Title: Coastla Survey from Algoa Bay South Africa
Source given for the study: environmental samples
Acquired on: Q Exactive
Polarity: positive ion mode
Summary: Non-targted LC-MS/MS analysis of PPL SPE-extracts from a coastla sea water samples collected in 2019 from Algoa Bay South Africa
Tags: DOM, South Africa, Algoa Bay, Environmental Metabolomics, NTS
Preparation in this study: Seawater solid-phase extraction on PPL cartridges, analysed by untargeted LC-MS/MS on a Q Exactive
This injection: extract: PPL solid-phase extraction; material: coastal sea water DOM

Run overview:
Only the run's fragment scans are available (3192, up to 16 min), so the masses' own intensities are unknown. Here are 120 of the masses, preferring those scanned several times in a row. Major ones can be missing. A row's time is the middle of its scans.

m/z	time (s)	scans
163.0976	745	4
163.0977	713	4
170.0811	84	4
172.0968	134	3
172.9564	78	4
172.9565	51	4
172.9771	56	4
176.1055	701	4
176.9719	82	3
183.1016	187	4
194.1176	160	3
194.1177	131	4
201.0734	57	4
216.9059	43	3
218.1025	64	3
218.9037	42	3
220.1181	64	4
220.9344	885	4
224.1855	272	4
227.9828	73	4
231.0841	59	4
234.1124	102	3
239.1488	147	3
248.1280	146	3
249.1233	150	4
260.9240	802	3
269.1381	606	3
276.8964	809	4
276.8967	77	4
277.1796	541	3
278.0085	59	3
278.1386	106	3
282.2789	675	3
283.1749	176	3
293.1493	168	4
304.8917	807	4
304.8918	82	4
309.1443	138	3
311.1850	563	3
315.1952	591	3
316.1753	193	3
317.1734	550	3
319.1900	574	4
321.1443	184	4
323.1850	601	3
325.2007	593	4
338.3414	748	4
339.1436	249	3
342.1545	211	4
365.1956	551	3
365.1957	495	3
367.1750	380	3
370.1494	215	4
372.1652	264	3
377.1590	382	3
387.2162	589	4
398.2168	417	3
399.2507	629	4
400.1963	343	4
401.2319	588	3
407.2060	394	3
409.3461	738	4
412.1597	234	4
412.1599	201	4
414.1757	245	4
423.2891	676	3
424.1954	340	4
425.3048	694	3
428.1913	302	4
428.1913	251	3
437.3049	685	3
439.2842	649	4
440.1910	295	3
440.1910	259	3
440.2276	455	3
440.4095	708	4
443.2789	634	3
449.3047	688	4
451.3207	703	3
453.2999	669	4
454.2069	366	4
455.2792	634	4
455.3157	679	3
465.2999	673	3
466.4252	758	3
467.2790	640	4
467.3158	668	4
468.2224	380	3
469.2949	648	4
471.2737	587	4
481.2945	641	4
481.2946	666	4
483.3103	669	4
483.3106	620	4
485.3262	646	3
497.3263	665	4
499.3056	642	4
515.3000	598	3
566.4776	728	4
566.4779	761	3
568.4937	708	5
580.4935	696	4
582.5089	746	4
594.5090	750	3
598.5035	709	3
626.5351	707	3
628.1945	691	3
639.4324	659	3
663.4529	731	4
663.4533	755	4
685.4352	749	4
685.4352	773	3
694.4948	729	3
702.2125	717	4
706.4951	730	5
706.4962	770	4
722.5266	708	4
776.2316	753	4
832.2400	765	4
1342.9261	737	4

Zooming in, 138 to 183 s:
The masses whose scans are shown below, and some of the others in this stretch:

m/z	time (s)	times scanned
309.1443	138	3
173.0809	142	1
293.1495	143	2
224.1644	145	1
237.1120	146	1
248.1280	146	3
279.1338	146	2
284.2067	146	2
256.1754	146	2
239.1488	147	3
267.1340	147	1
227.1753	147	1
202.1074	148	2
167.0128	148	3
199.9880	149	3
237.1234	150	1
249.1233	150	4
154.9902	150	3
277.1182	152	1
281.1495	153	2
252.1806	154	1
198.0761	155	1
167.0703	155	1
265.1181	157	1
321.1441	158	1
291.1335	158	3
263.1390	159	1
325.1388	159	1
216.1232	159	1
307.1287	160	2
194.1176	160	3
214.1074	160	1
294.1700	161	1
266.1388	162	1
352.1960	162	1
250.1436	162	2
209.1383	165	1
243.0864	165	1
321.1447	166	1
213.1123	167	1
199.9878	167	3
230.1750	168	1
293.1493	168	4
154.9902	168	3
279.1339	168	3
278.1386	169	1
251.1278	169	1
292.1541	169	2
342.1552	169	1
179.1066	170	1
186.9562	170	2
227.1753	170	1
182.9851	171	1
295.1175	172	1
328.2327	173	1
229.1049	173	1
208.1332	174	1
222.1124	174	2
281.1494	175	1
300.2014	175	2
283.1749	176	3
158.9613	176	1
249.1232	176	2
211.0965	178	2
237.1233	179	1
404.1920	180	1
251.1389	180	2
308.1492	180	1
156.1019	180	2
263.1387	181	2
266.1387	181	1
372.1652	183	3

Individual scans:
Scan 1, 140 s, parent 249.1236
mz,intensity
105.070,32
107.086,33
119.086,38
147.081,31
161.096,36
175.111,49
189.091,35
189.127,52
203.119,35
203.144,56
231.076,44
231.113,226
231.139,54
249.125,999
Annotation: Composition C13H17N2O3+; not identified further. This scan alone may not settle the call. Estimated probability 0.97.
Annotated peaks: m/z 105.070 C8H9+ | m/z 107.086 C8H11+ | m/z 119.086 C9H11+ | m/z 147.081 C10H11O+ | m/z 189.091 C12H13O2+ (loss of CH4N2O) | m/z 231.113 C13H15N2O2+ (loss of H2O) | m/z 249.125 C13H17N2O3+ (precursor)

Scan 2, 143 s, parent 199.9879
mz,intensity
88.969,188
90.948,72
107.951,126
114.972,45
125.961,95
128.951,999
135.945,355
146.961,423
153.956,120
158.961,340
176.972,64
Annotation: Likely inorganic or metal-containing ion. Estimated probability 0.80.

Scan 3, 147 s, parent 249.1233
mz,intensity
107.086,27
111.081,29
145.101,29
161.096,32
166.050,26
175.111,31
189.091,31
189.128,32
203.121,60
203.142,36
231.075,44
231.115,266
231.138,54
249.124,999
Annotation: Composition C13H17N2O3+; not identified further. This scan alone may not settle the call.

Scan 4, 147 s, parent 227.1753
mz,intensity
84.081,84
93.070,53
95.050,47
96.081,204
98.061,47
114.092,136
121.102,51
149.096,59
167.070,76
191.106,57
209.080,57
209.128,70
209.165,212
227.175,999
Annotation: Composition C12H23N2O2+; not identified further. Estimated probability 1.00.
Annotated peaks: m/z 84.081 C5H10N+ | m/z 93.070 C7H9+ | m/z 95.050 C6H7O+ | m/z 96.081 C6H10N+ | m/z 98.061 C5H8NO+ | m/z 114.092 C6H12NO+ | m/z 209.165 C12H21N2O+ (loss of H2O) | m/z 227.175 C12H23N2O2+ (precursor)

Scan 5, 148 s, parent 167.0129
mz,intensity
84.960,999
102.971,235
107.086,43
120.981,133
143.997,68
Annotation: Likely inorganic or metal-containing ion. Estimated probability 0.80.

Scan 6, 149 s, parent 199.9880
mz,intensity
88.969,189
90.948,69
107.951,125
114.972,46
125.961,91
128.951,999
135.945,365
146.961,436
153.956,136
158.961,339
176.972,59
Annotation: Likely inorganic or metal-containing ion. Estimated probability 0.80.

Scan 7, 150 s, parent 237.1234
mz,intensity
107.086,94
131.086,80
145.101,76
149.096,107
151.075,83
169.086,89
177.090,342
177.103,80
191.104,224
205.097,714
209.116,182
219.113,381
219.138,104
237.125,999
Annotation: Composition C12H17N2O3+; not identified further. Estimated probability 0.99.
Annotated peaks: m/z 107.086 C8H11+ | m/z 131.086 C10H11+ | m/z 151.075 C9H11O2+ (loss of C3H6N2O) | m/z 169.086 C9H13O3+ (loss of C3H4N2) | m/z 177.090 C11H13O2+ (loss of CH4N2O) | m/z 177.103 C10H13N2O+ (loss of C2H4O2) | m/z 205.097 C11H13N2O2+ (loss of CH4O) | m/z 219.113 C12H15N2O2+ (loss of H2O) | m/z 237.125 C12H17N2O3+ (precursor)

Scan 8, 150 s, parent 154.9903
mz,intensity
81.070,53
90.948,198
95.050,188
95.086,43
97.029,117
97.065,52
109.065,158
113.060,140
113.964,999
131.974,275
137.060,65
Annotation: Likely iron adduct ion: FeC4H7N2O+. Estimated probability 0.89.

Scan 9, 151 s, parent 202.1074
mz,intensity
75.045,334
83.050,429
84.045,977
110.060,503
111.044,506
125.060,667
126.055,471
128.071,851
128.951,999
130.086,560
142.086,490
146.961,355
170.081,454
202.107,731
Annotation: Composition C9H16NO4+; not identified further. Estimated probability 1.00.
Annotated peaks: m/z 75.045 C3H7O2+ | m/z 83.050 C5H7O+ | m/z 84.045 C4H6NO+ | m/z 110.060 C6H8NO+ (loss of C3H8O3) | m/z 111.044 C6H7O2+ (loss of C3H9NO2) | m/z 125.060 C7H9O2+ (loss of C2H7NO2) | m/z 126.055 C6H8NO2+ (loss of C3H8O2) | m/z 128.071 C6H10NO2+ (loss of C3H6O2) | m/z 130.086 C6H12NO2+ (loss of C3H4O2) | m/z 142.086 C7H12NO2+ (loss of C2H4O2) | m/z 170.081 C8H12NO3+ (loss of CH4O) | m/z 202.107 C9H16NO4+ (precursor)

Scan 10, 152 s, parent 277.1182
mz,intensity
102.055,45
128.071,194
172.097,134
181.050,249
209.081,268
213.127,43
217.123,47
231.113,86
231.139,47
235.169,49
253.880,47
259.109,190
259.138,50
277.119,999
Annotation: Ion formula probably C14H17N2O4+. Estimated probability 0.85.
Annotated peaks: m/z 102.055 C4H8NO2+ | m/z 128.071 C6H10NO2+ | m/z 172.097 C8H14NO3+ | m/z 181.050 C9H9O4+ (loss of C5H8N2) | m/z 209.081 C11H13O4+ (loss of C3H4N2) | m/z 231.113 C13H15N2O2+ (loss of CH2O2) | m/z 277.119 C14H17N2O4+ (precursor)

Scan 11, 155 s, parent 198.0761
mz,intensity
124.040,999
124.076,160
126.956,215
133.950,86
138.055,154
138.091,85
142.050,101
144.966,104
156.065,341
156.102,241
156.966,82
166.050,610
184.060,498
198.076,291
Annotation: Composition C9H12NO4+; not identified further. Estimated probability 1.00.
Annotated peaks: m/z 124.040 C6H6NO2+ (loss of C3H6O2) | m/z 124.076 C7H10NO+ (loss of C2H2O3) | m/z 138.055 C7H8NO2+ (loss of C2H4O2) | m/z 142.050 C6H8NO3+ (loss of C3H4O) | m/z 156.065 C7H10NO3+ (loss of C2H2O) | m/z 166.050 C8H8NO3+ (loss of CH4O) | m/z 184.060 C8H10NO4+ (loss of CH2) | m/z 198.076 C9H12NO4+ (precursor)

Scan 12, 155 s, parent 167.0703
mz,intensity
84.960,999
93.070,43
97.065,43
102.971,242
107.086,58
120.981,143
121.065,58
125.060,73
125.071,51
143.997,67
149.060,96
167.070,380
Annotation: Ion C9H11O3+, likely [M+H]+ of C9H10O3; structure open. Much of the strong signal is not assigned to this ion.

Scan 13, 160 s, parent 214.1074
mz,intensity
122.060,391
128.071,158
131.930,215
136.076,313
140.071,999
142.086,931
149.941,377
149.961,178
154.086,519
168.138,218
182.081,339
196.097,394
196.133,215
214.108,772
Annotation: Ion C10H16NO4+, likely [M+H]+ of C10H15NO4; structure open. Estimated probability 0.84.
Annotated peaks: m/z 122.060 C7H8NO+ (loss of C3H8O3) | m/z 128.071 C6H10NO2+ (loss of C4H6O2) | m/z 136.076 C8H10NO+ (loss of C2H6O3) | m/z 140.071 C7H10NO2+ (loss of C3H6O2) | m/z 142.086 C7H12NO2+ (loss of C3H4O2) | m/z 154.086 C8H12NO2+ (loss of C2H4O2) | m/z 182.081 C9H12NO3+ (loss of CH4O) | m/z 196.097 C10H14NO3+ (loss of H2O) | m/z 214.108 C10H16NO4+ (precursor)

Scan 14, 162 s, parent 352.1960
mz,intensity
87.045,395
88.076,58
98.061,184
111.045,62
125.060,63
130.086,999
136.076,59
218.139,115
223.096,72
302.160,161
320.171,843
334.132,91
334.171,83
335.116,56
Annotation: Ion formula probably C15H30NO8+. This spectrum alone may not be enough to confirm it. Estimated probability 0.54.
Annotated peaks: m/z 87.045 C4H7O2+ | m/z 88.076 C4H10NO+ | m/z 98.061 C5H8NO+ | m/z 111.045 C6H7O2+ | m/z 125.060 C7H9O2+ | m/z 130.086 C6H12NO2+ | m/z 136.076 C8H10NO+ | m/z 218.139 C10H20NO4+ | m/z 223.096 C12H15O4+ | m/z 302.160 C14H24NO6+ | m/z 320.171 C14H26NO7+ (loss of CH4O)

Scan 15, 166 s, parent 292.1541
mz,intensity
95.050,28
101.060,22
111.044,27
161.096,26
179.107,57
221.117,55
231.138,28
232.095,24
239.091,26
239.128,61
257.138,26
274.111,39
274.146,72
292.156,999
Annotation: Ion formula probably C16H22NO4+. Estimated probability 0.84.
Annotated peaks: m/z 95.050 C6H7O+ | m/z 101.060 C5H9O2+ | m/z 111.044 C6H7O2+ | m/z 179.107 C11H15O2+ | m/z 221.117 C13H17O3+ (loss of C3H5NO) | m/z 231.138 C15H19O2+ (loss of CH3NO2) | m/z 239.128 C13H19O4+ (loss of C3H3N) | m/z 292.156 C16H22NO4+ (precursor)

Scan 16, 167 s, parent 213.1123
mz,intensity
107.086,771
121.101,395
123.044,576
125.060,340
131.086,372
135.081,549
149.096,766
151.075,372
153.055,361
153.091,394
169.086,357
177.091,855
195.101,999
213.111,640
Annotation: Ion C11H17O4+, likely [M+H]+ of C11H16O4; structure open. Estimated probability 0.89.
Annotated peaks: m/z 107.086 C8H11+ | m/z 123.044 C7H7O2+ (loss of C4H10O2) | m/z 125.060 C7H9O2+ (loss of C4H8O2) | m/z 131.086 C10H11+ | m/z 151.075 C9H11O2+ (loss of C2H6O2) | m/z 153.055 C8H9O3+ (loss of C3H8O) | m/z 153.091 C9H13O2+ (loss of C2H4O2) | m/z 169.086 C9H13O3+ (loss of C2H4O) | m/z 177.091 C11H13O2+ (loss of 2 H2O) | m/z 195.101 C11H15O3+ (loss of H2O) | m/z 213.111 C11H17O4+ (precursor)

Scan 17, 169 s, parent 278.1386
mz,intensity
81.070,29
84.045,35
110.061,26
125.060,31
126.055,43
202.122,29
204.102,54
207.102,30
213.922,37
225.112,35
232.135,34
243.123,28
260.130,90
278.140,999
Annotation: Ion formula probably C15H20NO4+. Estimated probability 0.81.
Annotated peaks: m/z 81.070 C6H9+ | m/z 84.045 C4H6NO+ | m/z 110.061 C6H8NO+ | m/z 125.060 C7H9O2+ | m/z 126.055 C6H8NO2+ | m/z 202.122 C13H16NO+ (loss of C2H4O3) | m/z 204.102 C12H14NO2+ (loss of C3H6O2) | m/z 207.102 C12H15O3+ (loss of C3H5NO) | m/z 225.112 C12H17O4+ (loss of C3H3N) | m/z 278.140 C15H20NO4+ (precursor)

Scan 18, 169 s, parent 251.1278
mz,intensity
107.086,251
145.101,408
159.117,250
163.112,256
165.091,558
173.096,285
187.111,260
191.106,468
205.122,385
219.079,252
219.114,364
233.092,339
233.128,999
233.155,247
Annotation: Ion formula probably C14H19O4+. Estimated probability 0.87.
Annotated peaks: m/z 107.086 C8H11+ | m/z 163.112 C11H15O+ (loss of C3H4O3) | m/z 165.091 C10H13O2+ (loss of C4H6O2) | m/z 205.122 C13H17O2+ (loss of CH2O2)

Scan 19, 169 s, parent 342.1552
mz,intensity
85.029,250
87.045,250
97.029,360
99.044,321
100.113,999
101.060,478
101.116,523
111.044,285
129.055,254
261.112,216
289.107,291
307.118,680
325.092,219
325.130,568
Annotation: Likely metal adduct ion. Estimated probability 0.54.

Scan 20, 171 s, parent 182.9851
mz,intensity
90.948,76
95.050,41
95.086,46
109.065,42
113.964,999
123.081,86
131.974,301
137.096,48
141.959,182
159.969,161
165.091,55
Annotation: Likely iron adduct ion: FeC5H7N2O2+. This scan alone may not settle the call. Estimated probability 0.92.

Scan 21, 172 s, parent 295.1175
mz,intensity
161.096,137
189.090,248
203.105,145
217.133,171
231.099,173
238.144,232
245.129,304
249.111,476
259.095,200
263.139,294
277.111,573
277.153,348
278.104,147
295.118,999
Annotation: Ion formula probably C15H19O6+.

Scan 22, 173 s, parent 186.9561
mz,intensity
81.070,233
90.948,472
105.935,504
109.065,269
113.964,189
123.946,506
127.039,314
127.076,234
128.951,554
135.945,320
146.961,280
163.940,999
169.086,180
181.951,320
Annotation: Likely inorganic or metal-containing ion. Estimated probability 0.80.

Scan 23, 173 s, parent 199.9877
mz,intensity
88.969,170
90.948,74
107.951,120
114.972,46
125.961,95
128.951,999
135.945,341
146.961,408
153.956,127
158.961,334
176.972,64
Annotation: Likely inorganic or metal-containing ion. Estimated probability 0.80.

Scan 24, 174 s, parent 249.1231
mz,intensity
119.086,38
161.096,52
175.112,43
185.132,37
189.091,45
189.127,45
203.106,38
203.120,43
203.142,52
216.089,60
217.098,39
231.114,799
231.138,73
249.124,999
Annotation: Composition C13H17N2O3+; not identified further. This scan alone may not settle the call. Estimated probability 0.97.
Annotated peaks: m/z 119.086 C9H11+ | m/z 189.091 C12H13O2+ (loss of CH4N2O) | m/z 217.098 C12H13N2O2+ (loss of CH4O) | m/z 231.114 C13H15N2O2+ (loss of H2O) | m/z 249.124 C13H17N2O3+ (precursor)

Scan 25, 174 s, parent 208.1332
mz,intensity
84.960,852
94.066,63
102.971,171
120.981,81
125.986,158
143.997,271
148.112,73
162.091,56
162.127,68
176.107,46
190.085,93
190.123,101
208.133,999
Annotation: Composition C12H18NO2+; not identified further. This scan alone may not settle the call.

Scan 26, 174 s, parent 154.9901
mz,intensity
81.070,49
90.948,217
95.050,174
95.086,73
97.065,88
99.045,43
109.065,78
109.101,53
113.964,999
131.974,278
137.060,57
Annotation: Likely iron adduct ion: FeC4H7N2O+. Estimated probability 0.92.

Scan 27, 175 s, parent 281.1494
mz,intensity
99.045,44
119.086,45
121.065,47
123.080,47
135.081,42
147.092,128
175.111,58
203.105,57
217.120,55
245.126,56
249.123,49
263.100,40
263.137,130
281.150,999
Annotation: Composition C14H21N2O4+; not identified further. Estimated probability 0.93.
Annotated peaks: m/z 99.045 C5H7O2+ | m/z 119.086 C9H11+ | m/z 121.065 C8H9O+ | m/z 147.092 C9H11N2+ | m/z 249.123 C13H17N2O3+ (loss of CH4O) | m/z 281.150 C14H21N2O4+ (precursor)

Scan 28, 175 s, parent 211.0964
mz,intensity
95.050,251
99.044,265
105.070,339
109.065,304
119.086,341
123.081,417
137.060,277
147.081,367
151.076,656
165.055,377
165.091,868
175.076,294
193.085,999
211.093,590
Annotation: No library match. No formula scored well. Neutral losses: CH2O2 to 165.091, C2H6O to 165.055, C2H4O2 to 151.076, CH2O2 + H2O to 147.081. Low-mass fragments fit 165.091 C10H13O2+, 151.076 C9H11O2+, 137.060 C8H9O2+, 119.086 C9H11+, 109.065 C7H9O+, 105.070 C8H9+, 99.044 C5H7O2+, 95.050 C6H7O+.

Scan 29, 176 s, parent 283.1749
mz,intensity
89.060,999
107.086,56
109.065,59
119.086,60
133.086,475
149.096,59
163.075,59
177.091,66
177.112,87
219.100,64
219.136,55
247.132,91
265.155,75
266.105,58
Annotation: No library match. No formula scored well. Low-mass fragments fit 119.086 C9H11+, 109.065 C7H9O+.

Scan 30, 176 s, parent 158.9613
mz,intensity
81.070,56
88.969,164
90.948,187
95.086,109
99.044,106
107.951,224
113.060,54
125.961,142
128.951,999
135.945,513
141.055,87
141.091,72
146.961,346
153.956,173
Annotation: Likely inorganic or metal-containing ion. Estimated probability 0.80.

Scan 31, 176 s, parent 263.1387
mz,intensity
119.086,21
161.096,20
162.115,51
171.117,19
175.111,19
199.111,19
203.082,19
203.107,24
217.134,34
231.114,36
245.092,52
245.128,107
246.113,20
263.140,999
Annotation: Ion C14H19N2O3+, likely [M+H]+ of C14H18N2O3; structure open. Estimated probability 0.80.
Annotated peaks: m/z 119.086 C9H11+ | m/z 162.115 C10H14N2+• | m/z 171.117 C13H15+ (loss of CH4N2O3) | m/z 203.082 C11H11N2O2+ (loss of C3H8O) | m/z 203.107 C13H15O2+ (loss of CH4N2O) | m/z 217.134 C13H17N2O+ (loss of CH2O2) | m/z 245.128 C14H17N2O2+ (loss of H2O) | m/z 246.113 C14H16NO3+ (loss of NH3) | m/z 263.140 C14H19N2O3+ (precursor)

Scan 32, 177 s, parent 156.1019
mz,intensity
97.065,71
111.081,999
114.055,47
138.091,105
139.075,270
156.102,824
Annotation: Composition C8H14NO2+; not identified further. Estimated probability 1.00.
Annotated peaks: m/z 97.065 C6H9O+ (loss of C2H5NO) | m/z 111.081 C7H11O+ (loss of CH3NO) | m/z 114.055 C5H8NO2+ (loss of C3H6) | m/z 138.091 C8H12NO+ (loss of H2O) | m/z 139.075 C8H11O2+ (loss of NH3) | m/z 156.102 C8H14NO2+ (precursor)

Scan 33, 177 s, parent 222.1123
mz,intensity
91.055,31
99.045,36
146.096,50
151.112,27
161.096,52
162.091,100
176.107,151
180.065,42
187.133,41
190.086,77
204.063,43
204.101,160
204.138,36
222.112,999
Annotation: Ion C12H16NO3+, likely [M+H]+ of C12H15NO3; structure open. Estimated probability 0.83.
Annotated peaks: m/z 91.055 C7H7+ | m/z 99.045 C5H7O2+ | m/z 146.096 C10H12N+ (loss of C2H4O3) | m/z 151.112 C10H15O+ (loss of C2HNO2) | m/z 162.091 C10H12NO+ (loss of C2H4O2) | m/z 176.107 C11H14NO+ (loss of CH2O2) | m/z 180.065 C9H10NO3+ (loss of C3H6) | m/z 190.086 C11H12NO2+ (loss of CH4O) | m/z 204.101 C12H14NO2+ (loss of H2O) | m/z 222.112 C12H16NO3+ (precursor)

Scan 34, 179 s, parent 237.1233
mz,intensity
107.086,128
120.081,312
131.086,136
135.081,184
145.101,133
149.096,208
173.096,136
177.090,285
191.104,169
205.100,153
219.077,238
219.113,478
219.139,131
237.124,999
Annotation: Composition C12H17N2O3+; not identified further. This scan alone may not settle the call. Estimated probability 0.95.
Annotated peaks: m/z 107.086 C8H11+ | m/z 120.081 C8H10N+ | m/z 131.086 C10H11+ | m/z 177.090 C11H13O2+ (loss of CH4N2O) | m/z 219.113 C12H15N2O2+ (loss of H2O) | m/z 237.124 C12H17N2O3+ (precursor)

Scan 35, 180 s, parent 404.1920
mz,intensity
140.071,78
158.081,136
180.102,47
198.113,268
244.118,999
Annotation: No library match. Candidate ion formulas, none certain: C18H30NO9+, score 0.16. Low-mass fragments fit 158.081 C7H12NO3+, 140.071 C7H10NO2+.

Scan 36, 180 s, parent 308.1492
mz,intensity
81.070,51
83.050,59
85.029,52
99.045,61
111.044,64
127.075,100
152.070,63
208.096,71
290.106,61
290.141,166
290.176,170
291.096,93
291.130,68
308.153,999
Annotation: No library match. No formula scored well. Low-mass fragments fit 127.075 C7H11O2+, 111.044 C6H7O2+.

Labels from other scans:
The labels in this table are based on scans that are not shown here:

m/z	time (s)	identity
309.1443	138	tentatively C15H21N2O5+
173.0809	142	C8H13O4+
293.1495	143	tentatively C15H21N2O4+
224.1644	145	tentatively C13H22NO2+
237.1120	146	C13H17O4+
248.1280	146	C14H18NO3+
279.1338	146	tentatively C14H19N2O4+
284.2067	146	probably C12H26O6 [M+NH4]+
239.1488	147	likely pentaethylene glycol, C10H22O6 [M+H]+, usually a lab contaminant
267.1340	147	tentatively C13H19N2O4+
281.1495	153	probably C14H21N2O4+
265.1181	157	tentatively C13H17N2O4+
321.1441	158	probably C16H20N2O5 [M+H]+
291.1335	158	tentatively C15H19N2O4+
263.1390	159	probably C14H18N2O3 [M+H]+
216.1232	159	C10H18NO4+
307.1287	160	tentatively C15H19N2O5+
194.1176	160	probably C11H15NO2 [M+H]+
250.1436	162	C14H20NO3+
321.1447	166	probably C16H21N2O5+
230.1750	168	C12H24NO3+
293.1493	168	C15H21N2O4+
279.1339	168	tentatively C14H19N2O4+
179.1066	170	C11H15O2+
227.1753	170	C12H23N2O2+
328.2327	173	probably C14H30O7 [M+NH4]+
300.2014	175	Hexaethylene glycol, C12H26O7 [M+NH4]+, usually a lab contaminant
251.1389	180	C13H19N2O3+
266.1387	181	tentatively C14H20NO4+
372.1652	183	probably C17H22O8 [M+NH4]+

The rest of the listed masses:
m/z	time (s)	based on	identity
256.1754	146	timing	probably [M+NH4]+ of the molecule that gives 239.1488 (likely pentaethylene glycol), usually a lab contaminant
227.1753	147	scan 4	C12H23N2O2+
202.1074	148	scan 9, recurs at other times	C9H16NO4+ (perhaps background, or a peak's tail)
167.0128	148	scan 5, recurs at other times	probably an inorganic or metal-containing ion (perhaps background, or a peak's tail)
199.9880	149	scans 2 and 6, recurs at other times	probably an inorganic or metal-containing ion (perhaps background, or a peak's tail)
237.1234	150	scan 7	C12H17N2O3+
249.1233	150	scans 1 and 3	probably C13H17N2O3+
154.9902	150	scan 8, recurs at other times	probably an iron adduct ion (perhaps background, or a peak's tail)
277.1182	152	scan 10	tentatively C14H17N2O4+
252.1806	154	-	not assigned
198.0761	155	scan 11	C9H12NO4+
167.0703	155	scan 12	probably C9H10O3 [M+H]+ (the spectrum may be mixed)
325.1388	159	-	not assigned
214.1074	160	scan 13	probably C10H15NO4 [M+H]+
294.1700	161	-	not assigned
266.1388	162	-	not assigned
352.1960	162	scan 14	tentatively C15H30NO8+
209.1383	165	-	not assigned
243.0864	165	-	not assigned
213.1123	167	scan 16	probably C11H16O4 [M+H]+
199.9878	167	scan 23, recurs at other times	probably an inorganic or metal-containing ion (perhaps background, or a peak's tail)
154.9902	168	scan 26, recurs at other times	probably an iron adduct ion (perhaps background, or a peak's tail)
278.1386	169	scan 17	tentatively C15H20NO4+
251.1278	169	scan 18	tentatively C14H19O4+
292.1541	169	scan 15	tentatively C16H22NO4+
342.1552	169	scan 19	probably a metal adduct ion
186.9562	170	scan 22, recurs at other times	probably an inorganic or metal-containing ion (perhaps background, or a peak's tail)
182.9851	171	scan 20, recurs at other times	probably an iron adduct ion (perhaps background, or a peak's tail)
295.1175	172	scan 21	tentatively C15H19O6+
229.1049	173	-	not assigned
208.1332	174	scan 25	probably C12H18NO2+
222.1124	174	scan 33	probably C12H15NO3 [M+H]+
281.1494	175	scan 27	C14H21N2O4+
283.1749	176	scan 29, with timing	probably [M+H]+ of the molecule that gives 300.2014 (Hexaethylene glycol), usually a lab contaminant
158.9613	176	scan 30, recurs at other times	probably an inorganic or metal-containing ion (perhaps background, or a peak's tail)
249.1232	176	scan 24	probably C13H17N2O3+
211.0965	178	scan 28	not assigned
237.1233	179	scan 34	probably C12H17N2O3+
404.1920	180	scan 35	not assigned
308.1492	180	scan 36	not assigned
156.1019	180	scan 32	C8H14NO2+
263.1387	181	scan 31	probably C14H18N2O3 [M+H]+

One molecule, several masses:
- At 147 s, 2 masses probably come from one molecule, likely pentaethylene glycol (C10H22O6), usually a lab contaminant: 239.1488 [M+H]+ and 256.1754 [M+NH4]+.
- At 175 s, 2 masses probably come from one molecule, Hexaethylene glycol (C12H26O7), usually a lab contaminant: 300.2014 [M+NH4]+ and 283.1749 [M+H]+.